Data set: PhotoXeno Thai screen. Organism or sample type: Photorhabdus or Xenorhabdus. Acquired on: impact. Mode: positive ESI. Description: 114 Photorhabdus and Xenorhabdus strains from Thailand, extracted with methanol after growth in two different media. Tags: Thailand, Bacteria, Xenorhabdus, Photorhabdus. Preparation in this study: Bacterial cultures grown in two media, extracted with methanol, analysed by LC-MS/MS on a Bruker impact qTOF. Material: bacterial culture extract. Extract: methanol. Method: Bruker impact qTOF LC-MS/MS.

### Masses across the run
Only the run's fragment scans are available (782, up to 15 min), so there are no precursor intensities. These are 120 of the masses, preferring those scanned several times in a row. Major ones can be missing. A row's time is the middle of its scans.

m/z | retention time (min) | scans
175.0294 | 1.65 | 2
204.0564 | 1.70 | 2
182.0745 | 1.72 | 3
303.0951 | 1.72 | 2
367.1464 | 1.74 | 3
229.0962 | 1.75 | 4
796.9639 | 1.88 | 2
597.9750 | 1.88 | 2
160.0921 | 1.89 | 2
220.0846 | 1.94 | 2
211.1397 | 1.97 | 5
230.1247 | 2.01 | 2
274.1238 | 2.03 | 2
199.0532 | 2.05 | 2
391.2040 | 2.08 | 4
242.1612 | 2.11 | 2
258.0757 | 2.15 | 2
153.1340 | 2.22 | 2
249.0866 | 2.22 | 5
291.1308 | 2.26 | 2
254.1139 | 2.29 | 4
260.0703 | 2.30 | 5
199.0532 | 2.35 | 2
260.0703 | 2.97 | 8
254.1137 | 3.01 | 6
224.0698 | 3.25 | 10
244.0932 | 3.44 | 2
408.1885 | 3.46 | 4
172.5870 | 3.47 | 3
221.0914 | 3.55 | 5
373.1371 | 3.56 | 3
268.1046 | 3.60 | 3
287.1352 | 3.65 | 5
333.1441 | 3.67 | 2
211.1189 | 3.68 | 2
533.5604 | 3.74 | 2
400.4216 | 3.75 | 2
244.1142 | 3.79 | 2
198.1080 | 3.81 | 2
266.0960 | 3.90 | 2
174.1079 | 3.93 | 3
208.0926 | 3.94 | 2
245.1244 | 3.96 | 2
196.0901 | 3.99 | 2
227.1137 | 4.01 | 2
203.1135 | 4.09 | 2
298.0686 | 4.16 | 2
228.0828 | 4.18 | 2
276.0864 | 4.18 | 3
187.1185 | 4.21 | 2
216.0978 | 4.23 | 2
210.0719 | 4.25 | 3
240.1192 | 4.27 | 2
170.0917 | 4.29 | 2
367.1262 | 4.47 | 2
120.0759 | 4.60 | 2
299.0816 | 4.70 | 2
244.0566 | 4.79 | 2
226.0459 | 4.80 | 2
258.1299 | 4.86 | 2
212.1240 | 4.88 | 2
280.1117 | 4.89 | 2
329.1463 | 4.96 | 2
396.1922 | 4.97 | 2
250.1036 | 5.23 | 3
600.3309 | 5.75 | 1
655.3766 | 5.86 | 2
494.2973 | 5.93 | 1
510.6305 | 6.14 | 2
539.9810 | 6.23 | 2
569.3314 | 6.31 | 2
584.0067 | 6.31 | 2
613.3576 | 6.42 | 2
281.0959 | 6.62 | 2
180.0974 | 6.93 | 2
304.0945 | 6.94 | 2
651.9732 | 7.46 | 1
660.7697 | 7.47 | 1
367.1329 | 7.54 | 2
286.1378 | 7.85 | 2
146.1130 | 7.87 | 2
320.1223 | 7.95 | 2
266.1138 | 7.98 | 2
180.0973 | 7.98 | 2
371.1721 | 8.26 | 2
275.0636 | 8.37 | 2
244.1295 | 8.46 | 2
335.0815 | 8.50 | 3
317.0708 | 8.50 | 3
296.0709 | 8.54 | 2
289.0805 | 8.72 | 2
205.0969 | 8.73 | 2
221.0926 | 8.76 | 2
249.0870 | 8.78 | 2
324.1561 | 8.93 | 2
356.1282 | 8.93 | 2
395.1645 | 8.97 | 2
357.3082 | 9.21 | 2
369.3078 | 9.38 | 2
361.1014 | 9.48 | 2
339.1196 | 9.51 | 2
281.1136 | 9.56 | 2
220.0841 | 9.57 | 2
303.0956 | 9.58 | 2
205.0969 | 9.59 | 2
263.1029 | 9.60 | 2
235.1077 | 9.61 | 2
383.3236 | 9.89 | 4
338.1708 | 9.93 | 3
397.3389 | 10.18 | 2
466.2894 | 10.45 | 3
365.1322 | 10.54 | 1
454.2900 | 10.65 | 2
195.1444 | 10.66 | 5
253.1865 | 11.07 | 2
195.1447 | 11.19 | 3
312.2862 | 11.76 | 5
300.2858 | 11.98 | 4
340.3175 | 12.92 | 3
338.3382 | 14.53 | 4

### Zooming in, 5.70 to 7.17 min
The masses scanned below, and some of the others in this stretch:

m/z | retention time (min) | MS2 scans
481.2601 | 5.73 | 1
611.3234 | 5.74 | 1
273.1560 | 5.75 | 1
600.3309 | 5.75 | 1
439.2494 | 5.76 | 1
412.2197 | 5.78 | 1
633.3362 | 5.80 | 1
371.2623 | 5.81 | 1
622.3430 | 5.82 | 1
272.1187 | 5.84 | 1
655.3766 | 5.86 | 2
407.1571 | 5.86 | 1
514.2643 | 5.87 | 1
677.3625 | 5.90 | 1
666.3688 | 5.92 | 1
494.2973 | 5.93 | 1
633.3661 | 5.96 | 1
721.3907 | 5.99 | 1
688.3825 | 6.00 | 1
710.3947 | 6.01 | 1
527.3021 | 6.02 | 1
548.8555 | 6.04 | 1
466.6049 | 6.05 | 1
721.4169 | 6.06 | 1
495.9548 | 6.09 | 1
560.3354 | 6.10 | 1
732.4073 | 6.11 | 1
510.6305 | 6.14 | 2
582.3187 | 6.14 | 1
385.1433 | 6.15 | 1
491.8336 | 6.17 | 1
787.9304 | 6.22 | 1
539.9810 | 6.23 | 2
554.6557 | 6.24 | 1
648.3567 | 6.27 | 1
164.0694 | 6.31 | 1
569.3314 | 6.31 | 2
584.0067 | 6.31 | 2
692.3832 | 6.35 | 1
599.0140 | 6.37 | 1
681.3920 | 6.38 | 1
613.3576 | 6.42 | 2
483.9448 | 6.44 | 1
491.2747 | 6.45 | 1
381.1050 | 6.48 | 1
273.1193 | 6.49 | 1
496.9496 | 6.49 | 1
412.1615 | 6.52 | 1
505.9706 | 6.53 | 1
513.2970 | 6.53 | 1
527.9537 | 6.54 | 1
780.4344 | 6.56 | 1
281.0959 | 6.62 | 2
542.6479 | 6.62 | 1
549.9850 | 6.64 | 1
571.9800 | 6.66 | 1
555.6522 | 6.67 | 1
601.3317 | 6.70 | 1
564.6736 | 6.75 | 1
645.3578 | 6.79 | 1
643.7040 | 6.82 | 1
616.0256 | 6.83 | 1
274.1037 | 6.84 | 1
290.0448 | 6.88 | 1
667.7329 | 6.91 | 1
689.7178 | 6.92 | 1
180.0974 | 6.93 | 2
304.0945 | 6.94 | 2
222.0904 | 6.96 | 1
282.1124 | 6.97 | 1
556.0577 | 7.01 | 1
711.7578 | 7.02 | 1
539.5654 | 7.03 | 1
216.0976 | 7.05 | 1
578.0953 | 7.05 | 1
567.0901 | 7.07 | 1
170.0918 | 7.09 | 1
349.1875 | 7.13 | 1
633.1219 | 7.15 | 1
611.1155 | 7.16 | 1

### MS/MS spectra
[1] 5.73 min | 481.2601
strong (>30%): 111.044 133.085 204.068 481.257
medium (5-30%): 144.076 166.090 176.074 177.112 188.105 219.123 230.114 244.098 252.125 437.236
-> Tentatively decaethylene glycol, OCCOCCOCCOCCOCCOCCOCCOCCOCCOCCO (C20H42O11, [M+Na]+). This scan alone may not settle the call. (p = 0.65).
Assigned peaks:
481.257: precursor
219.123: C10H19O5+
177.112: C8H17O4+
133.085: C6H13O3+
111.044: C6H7O2+
Structure candidates for C20H42O11 [M+Na]+, most likely first:
65% decaethylene glycol, OCCOCCOCCOCCOCCOCCOCCOCCOCCOCCO
35% none of these

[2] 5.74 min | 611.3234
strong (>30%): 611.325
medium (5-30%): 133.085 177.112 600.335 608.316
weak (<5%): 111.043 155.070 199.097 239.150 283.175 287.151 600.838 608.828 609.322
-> Candidate ion formulas, none certain: C28H51O14+ 0.24. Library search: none.

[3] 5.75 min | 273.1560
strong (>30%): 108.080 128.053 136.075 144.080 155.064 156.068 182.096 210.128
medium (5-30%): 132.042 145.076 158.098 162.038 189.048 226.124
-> Candidate ion formulas, none certain: C16H21N2O2+ 0.14. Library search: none.

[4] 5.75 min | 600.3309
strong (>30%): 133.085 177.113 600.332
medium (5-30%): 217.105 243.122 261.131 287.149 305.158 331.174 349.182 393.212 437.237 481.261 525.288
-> Candidate ion formulas, none certain: C30H50NO11+ 0.11; C37H46NO6+ 0.09. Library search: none.

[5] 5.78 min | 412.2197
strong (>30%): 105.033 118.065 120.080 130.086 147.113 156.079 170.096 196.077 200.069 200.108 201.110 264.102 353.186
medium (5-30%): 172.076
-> C23H30N3O4+; most likely C23H29N3O4 as [M+H]+. No structure assigned. (p = 0.87). Class: Carboxylic acids and derivatives. This scan alone may not settle the call.
Assigned peaks:
353.186: C21H25N2O3+
264.102: C17H14NO2+
201.110: C10H17O4+
200.108: C13H14NO+
200.069: C12H10NO2+
196.077: C13H10NO+
172.076: C11H10NO+
170.096: C12H12N+
156.079: C11H10N+
147.113: C6H15N2O2+
130.086: C6H12NO2+
120.080: C8H10N+
118.065: C8H8N+
105.033: C7H5O+

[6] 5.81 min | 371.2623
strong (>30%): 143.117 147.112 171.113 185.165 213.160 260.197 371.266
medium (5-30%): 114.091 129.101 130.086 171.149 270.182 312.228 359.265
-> Ion formula probably C23H35N2O2+. This scan alone may not settle the call. (p = 0.60).
Assigned peaks:
371.266: precursor
312.228: C21H30NO+
270.182: C18H24NO+
260.197: C17H26NO+
213.160: C11H21N2O2+
185.165: C10H21N2O+
171.149: C9H19N2O+
171.113: C8H15N2O2+
147.112: C6H15N2O2+
143.117: C7H15N2O+
130.086: C6H12NO2+
129.101: C6H13N2O+
114.091: C6H12NO+

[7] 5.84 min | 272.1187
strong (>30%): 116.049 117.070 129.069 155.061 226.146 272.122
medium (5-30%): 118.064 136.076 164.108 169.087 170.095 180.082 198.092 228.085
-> Candidate ion formulas, none certain: C15H18N3S+ 0.54. Top candidate: [M+H]+ of C15H17N3S. Assuming C15H18N3S+: peaks explained: 228.085 C14H14NS+, 170.095 C12H12N+, 155.061 C7H11N2S+, 129.069 C10H9+, 118.064 C8H8N+, 117.070 C9H9+, 116.049 C8H6N+. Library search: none.

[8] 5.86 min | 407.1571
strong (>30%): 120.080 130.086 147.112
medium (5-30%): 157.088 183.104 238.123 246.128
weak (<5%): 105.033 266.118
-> Candidate ion formulas, none certain: C23H23N2O5+ 0.18. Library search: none.

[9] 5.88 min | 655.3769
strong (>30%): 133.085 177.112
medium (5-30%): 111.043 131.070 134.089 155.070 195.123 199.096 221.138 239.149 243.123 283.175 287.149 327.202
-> Candidate ion formulas, none certain: C38H55O9+ 0.19. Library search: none.

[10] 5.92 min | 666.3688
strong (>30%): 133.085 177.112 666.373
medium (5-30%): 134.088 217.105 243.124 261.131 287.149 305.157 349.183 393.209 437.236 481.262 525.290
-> Candidate ion formulas, none certain: C31H56NO14+ 0.13. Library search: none.

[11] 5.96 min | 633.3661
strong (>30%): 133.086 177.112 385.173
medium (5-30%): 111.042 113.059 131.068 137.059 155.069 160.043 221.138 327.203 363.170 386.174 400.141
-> Ion formula probably C28H57O15+. This scan alone may not settle the call. (p = 0.73).
Assigned peaks:
327.203: C14H31O8+
221.138: C10H21O5+
177.112: C8H17O4+
155.069: C8H11O3+
137.059: C8H9O2+
133.086: C6H13O3+
131.068: C6H11O3+
113.059: C6H9O2+
111.042: C6H7O2+
Structure candidates for C28H56O15 [M+H]+, most likely first:
27% COC(=O)CCOCCOCCOCCOCCOCCOCCOCCOCCOCCOCCOCCOCCO
7% CC(=O)OCCOCCOCCOCCOCCOCCOCCOCCOCCOCCOCCOCCOCCO
66% none of these

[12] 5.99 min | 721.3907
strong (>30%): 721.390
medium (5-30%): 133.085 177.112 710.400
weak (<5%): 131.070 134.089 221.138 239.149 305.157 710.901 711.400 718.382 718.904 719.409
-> Candidate ion formulas, none certain: C42H57O10+ 0.08. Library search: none.

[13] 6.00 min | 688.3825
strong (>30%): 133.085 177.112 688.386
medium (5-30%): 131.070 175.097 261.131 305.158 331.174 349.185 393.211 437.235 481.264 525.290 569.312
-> Candidate ion formulas, none certain: C34H58NO13+ 0.14; C41H54NO8+ 0.12. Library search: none.

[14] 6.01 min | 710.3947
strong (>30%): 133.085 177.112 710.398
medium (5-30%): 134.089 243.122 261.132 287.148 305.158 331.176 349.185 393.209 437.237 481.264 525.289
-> Candidate ion formulas, none certain: C33H60NO15+ 0.16. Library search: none.

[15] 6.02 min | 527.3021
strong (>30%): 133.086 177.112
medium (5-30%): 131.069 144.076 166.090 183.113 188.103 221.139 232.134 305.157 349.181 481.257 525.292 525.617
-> Ion formula probably C24H47O12+. (p = 0.56).
Assigned peaks:
481.257: C22H41O11+
349.181: C16H29O8+
305.157: C14H25O7+
221.139: C10H21O5+
177.112: C8H17O4+
133.086: C6H13O3+
131.069: C6H11O3+

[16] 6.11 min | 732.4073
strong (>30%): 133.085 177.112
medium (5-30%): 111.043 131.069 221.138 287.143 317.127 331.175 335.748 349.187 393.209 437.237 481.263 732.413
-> Candidate ion formulas, none certain: C36H62NO14+ 0.09. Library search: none.

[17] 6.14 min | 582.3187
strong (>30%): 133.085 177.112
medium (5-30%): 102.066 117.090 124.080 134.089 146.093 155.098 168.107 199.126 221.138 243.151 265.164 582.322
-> Ion formula probably C24H53ClNO12+. (p = 0.58).
Assigned peaks:
582.322: precursor
265.164: C12H25O6+
243.151: C14H24ClO+
221.138: C10H21O5+
199.126: C12H20Cl+
177.112: C8H17O4+
133.085: C6H13O3+
117.090: C6H13O2+
Structure candidates for C24H49ClO12 [M+NH4]+, most likely first:
50% OCCOCCOCCOCCOCCOCCOCCOCCOCCOCCOCCOCCCl
50% none of these

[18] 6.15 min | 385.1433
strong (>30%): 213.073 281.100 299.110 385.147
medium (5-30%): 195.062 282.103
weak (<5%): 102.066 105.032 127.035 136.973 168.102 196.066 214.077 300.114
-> [M+Na]+ of C16H26O9, probably CC(O)CC(=O)OC(C)CC(=O)OC(C)CC(=O)OC(C)CC(=O)O. (p = 0.77).
Assigned peaks:
385.147: precursor
127.035: C4H8NaO3+
Structure candidates for C16H26O9 [M+Na]+, most likely first:
77% CC(O)CC(=O)OC(C)CC(=O)OC(C)CC(=O)OC(C)CC(=O)O
23% none of these

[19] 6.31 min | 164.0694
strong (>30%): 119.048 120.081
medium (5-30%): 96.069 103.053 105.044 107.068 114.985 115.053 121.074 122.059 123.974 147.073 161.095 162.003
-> Ion formula probably C9H10NO2+. Some main peaks are unassigned, so the spectrum may be mixed.

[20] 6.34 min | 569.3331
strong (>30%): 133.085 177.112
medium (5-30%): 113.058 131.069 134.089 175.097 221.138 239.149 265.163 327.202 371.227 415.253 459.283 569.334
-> Ion formula probably C31H45N4O6+. Another ion of the same compound would help confirm this. (p = 0.70).
Assigned peaks:
569.334: precursor
459.283: C26H39N2O5+
131.069: C6H11O3+
113.058: C6H9O2+

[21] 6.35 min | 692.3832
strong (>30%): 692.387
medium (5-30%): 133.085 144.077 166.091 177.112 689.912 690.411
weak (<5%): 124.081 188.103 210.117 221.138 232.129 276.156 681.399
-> Ion formula probably C33H58NO14+. This scan alone may not settle the call. (p = 0.79).
Assigned peaks:
692.387: precursor
276.156: C16H22NO3+
221.138: C10H21O5+
177.112: C8H17O4+
133.085: C6H13O3+

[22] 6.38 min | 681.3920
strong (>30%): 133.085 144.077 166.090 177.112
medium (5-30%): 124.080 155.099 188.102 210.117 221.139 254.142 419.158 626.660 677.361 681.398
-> No formula scored well. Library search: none.

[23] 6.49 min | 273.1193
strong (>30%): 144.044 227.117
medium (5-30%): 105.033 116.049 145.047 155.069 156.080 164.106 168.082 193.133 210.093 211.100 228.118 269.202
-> Ion formula probably C15H17N2O3+. This scan alone may not settle the call. (p = 0.74).
Assigned peaks:
227.117: C14H15N2O+
164.106: C10H14NO+
156.080: C11H10N+
155.069: C8H11O3+
144.044: C9H6NO+
116.049: C8H6N+
105.033: C7H5O+

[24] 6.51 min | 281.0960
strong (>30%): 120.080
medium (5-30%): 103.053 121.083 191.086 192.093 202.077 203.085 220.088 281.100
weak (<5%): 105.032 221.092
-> Reads as calcium adduct ion (CaC15H17N2O+). (p = 0.50)

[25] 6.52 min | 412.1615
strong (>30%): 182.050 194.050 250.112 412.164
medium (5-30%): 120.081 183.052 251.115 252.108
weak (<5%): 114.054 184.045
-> C17H26N5O5S+; most likely C17H25N5O5S as [M+H]+. No structure assigned. (p = 0.87).
Assigned peaks:
412.164: precursor
252.108: C10H14N5O3+
184.045: C5H6N5O3+
120.081: C8H10N+
114.054: C5H8NO2+
Structure candidates for C17H25N5O5S [M+H]+, most likely first:
21% CSc1nc(NCC=C(C)C)c2ncn(C3OC(CO)C(O)C(O)C3O)c2n1 (in silico)
79% none of these

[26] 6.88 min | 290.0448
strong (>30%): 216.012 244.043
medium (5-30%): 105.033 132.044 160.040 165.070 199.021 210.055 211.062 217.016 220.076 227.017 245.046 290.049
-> C14H12NO4S+; most likely C14H11NO4S as [M+H]+. No structure assigned. (p = 0.98).
Assigned peaks:
290.049: precursor
244.043: C13H10NO2S+
227.017: C13H7O2S+
216.012: C11H6NO2S+
199.021: C12H7OS+
165.070: C13H9+
160.040: C9H6NO2+
132.044: C8H6NO+
105.033: C7H5O+
Structure candidates for C14H11NO4S [M+H]+, most likely first:
20% O=C1C2=C(SCCC(C(=O)O)N2)C(=O)c2ccccc21 (in silico)
80% none of these

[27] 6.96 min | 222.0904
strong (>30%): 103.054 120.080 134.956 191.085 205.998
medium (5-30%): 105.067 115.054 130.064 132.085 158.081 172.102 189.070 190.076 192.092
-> Candidate ion formulas, none certain: C15H12NO+ 0.86. Top candidate: [M+H]+ of C15H11NO. Assuming C15H12NO+: assigned product ions: 130.064 C9H8N+, 115.054 C9H7+, 103.054 C8H7+. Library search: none.

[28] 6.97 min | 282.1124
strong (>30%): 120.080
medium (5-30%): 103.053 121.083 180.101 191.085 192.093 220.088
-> Reads as calcium adduct ion (CaC13H22O4+). (p = 0.56)

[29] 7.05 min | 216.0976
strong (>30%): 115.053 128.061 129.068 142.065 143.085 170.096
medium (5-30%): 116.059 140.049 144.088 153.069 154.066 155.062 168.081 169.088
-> C13H14NO2+; most likely C13H13NO2 as [M+H]+. No structure assigned. (p = 0.78).
Assigned peaks:
170.096: C12H12N+
168.081: C12H10N+
154.066: C11H8N+
153.069: C12H9+
143.085: C11H11+
142.065: C10H8N+
140.049: C10H6N+
129.068: C10H9+
115.053: C9H7+

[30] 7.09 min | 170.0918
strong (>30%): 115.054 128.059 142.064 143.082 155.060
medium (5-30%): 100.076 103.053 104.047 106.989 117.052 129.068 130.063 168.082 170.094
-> Ion formula probably C7H12N3O2+. This scan alone may not settle the call. Some main peaks are unassigned, so the spectrum may be mixed.

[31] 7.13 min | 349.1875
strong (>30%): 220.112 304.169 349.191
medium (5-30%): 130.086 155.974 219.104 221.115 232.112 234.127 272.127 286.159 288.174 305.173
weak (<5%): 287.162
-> Ion formula probably C22H25N2O2+. (p = 0.63).
Assigned peaks:
349.191: precursor
304.169: C21H22NO+
288.174: C21H22N+
286.159: C21H20N+
234.127: C17H16N+
232.112: C17H14N+
220.112: C16H14N+
130.086: C6H12NO2+

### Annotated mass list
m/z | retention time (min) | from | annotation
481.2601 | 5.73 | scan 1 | tentatively decaethylene glycol, C20H42O11 [M+Na]+, usually a lab contaminant
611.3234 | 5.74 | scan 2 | no label
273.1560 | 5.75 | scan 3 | no label
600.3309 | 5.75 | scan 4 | no label
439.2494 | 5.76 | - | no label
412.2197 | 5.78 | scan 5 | probably C23H29N3O4 [M+H]+
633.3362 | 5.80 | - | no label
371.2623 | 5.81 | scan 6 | tentatively C23H35N2O2+
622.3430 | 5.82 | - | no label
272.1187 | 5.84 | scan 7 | no label
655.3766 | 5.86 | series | probably a PEG-type polymer or detergent, one of a series with steps of C2H4O
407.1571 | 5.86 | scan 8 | no label
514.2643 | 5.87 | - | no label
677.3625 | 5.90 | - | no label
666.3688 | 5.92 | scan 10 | no label
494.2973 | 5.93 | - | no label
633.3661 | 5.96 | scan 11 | tentatively C28H57O15+, in a PEG-type series, so probably a contaminant
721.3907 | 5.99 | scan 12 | no label
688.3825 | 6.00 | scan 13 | no label
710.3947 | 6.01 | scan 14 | no label
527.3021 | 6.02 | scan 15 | tentatively C24H47O12+
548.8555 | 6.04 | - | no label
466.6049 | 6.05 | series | probably a PEG-type polymer or detergent, one of a series with steps of C2H4O
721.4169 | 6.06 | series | probably a PEG-type polymer or detergent, one of a series with steps of C2H4O
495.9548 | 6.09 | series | probably a PEG-type polymer or detergent, one of a series with steps of C2H4O
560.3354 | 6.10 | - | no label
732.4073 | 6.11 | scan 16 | no label
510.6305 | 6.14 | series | probably a PEG-type polymer or detergent, one of a series with steps of C2H4O
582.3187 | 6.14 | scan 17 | tentatively C24H53ClNO12+
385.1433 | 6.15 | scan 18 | likely CC(O)CC(=O)OC(C)CC(=O)OC(C)CC(=O)OC(C)CC(=O)O, C16H26O9 [M+Na]+
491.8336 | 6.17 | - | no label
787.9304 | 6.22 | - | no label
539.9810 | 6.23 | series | probably a PEG-type polymer or detergent, one of a series with steps of C2H4O
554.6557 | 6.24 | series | probably a PEG-type polymer or detergent, one of a series with steps of C2H4O
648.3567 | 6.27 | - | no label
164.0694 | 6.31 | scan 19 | tentatively C9H10NO2+ (the spectrum may be mixed)
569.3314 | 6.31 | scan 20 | tentatively C31H45N4O6+
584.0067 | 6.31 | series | probably a PEG-type polymer or detergent, one of a series with steps of C2H4O
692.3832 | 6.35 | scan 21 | tentatively C33H58NO14+
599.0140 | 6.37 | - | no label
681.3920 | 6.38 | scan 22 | no label
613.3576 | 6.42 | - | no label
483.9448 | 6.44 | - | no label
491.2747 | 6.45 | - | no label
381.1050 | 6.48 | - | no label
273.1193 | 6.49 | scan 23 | tentatively C15H17N2O3+
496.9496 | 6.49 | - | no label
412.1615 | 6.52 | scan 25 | probably C17H25N5O5S [M+H]+
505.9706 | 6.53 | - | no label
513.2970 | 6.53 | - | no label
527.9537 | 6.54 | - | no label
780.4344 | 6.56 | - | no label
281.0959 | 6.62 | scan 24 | probably a calcium adduct ion
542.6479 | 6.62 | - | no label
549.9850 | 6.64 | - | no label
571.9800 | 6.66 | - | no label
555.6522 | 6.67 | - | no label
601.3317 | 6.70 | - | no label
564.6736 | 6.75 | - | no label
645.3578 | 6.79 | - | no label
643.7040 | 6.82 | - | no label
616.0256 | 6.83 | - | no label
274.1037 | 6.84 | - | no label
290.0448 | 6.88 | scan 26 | probably C14H11NO4S [M+H]+
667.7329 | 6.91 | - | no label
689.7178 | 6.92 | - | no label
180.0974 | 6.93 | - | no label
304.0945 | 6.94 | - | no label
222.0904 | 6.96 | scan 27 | no label
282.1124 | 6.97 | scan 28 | probably a calcium adduct ion
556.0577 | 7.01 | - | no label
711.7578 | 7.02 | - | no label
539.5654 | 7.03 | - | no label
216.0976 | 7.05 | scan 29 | probably C13H13NO2 [M+H]+
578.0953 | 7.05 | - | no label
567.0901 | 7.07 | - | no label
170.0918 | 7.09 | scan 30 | tentatively C7H12N3O2+ (the spectrum may be mixed)
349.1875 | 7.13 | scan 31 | tentatively C22H25N2O2+
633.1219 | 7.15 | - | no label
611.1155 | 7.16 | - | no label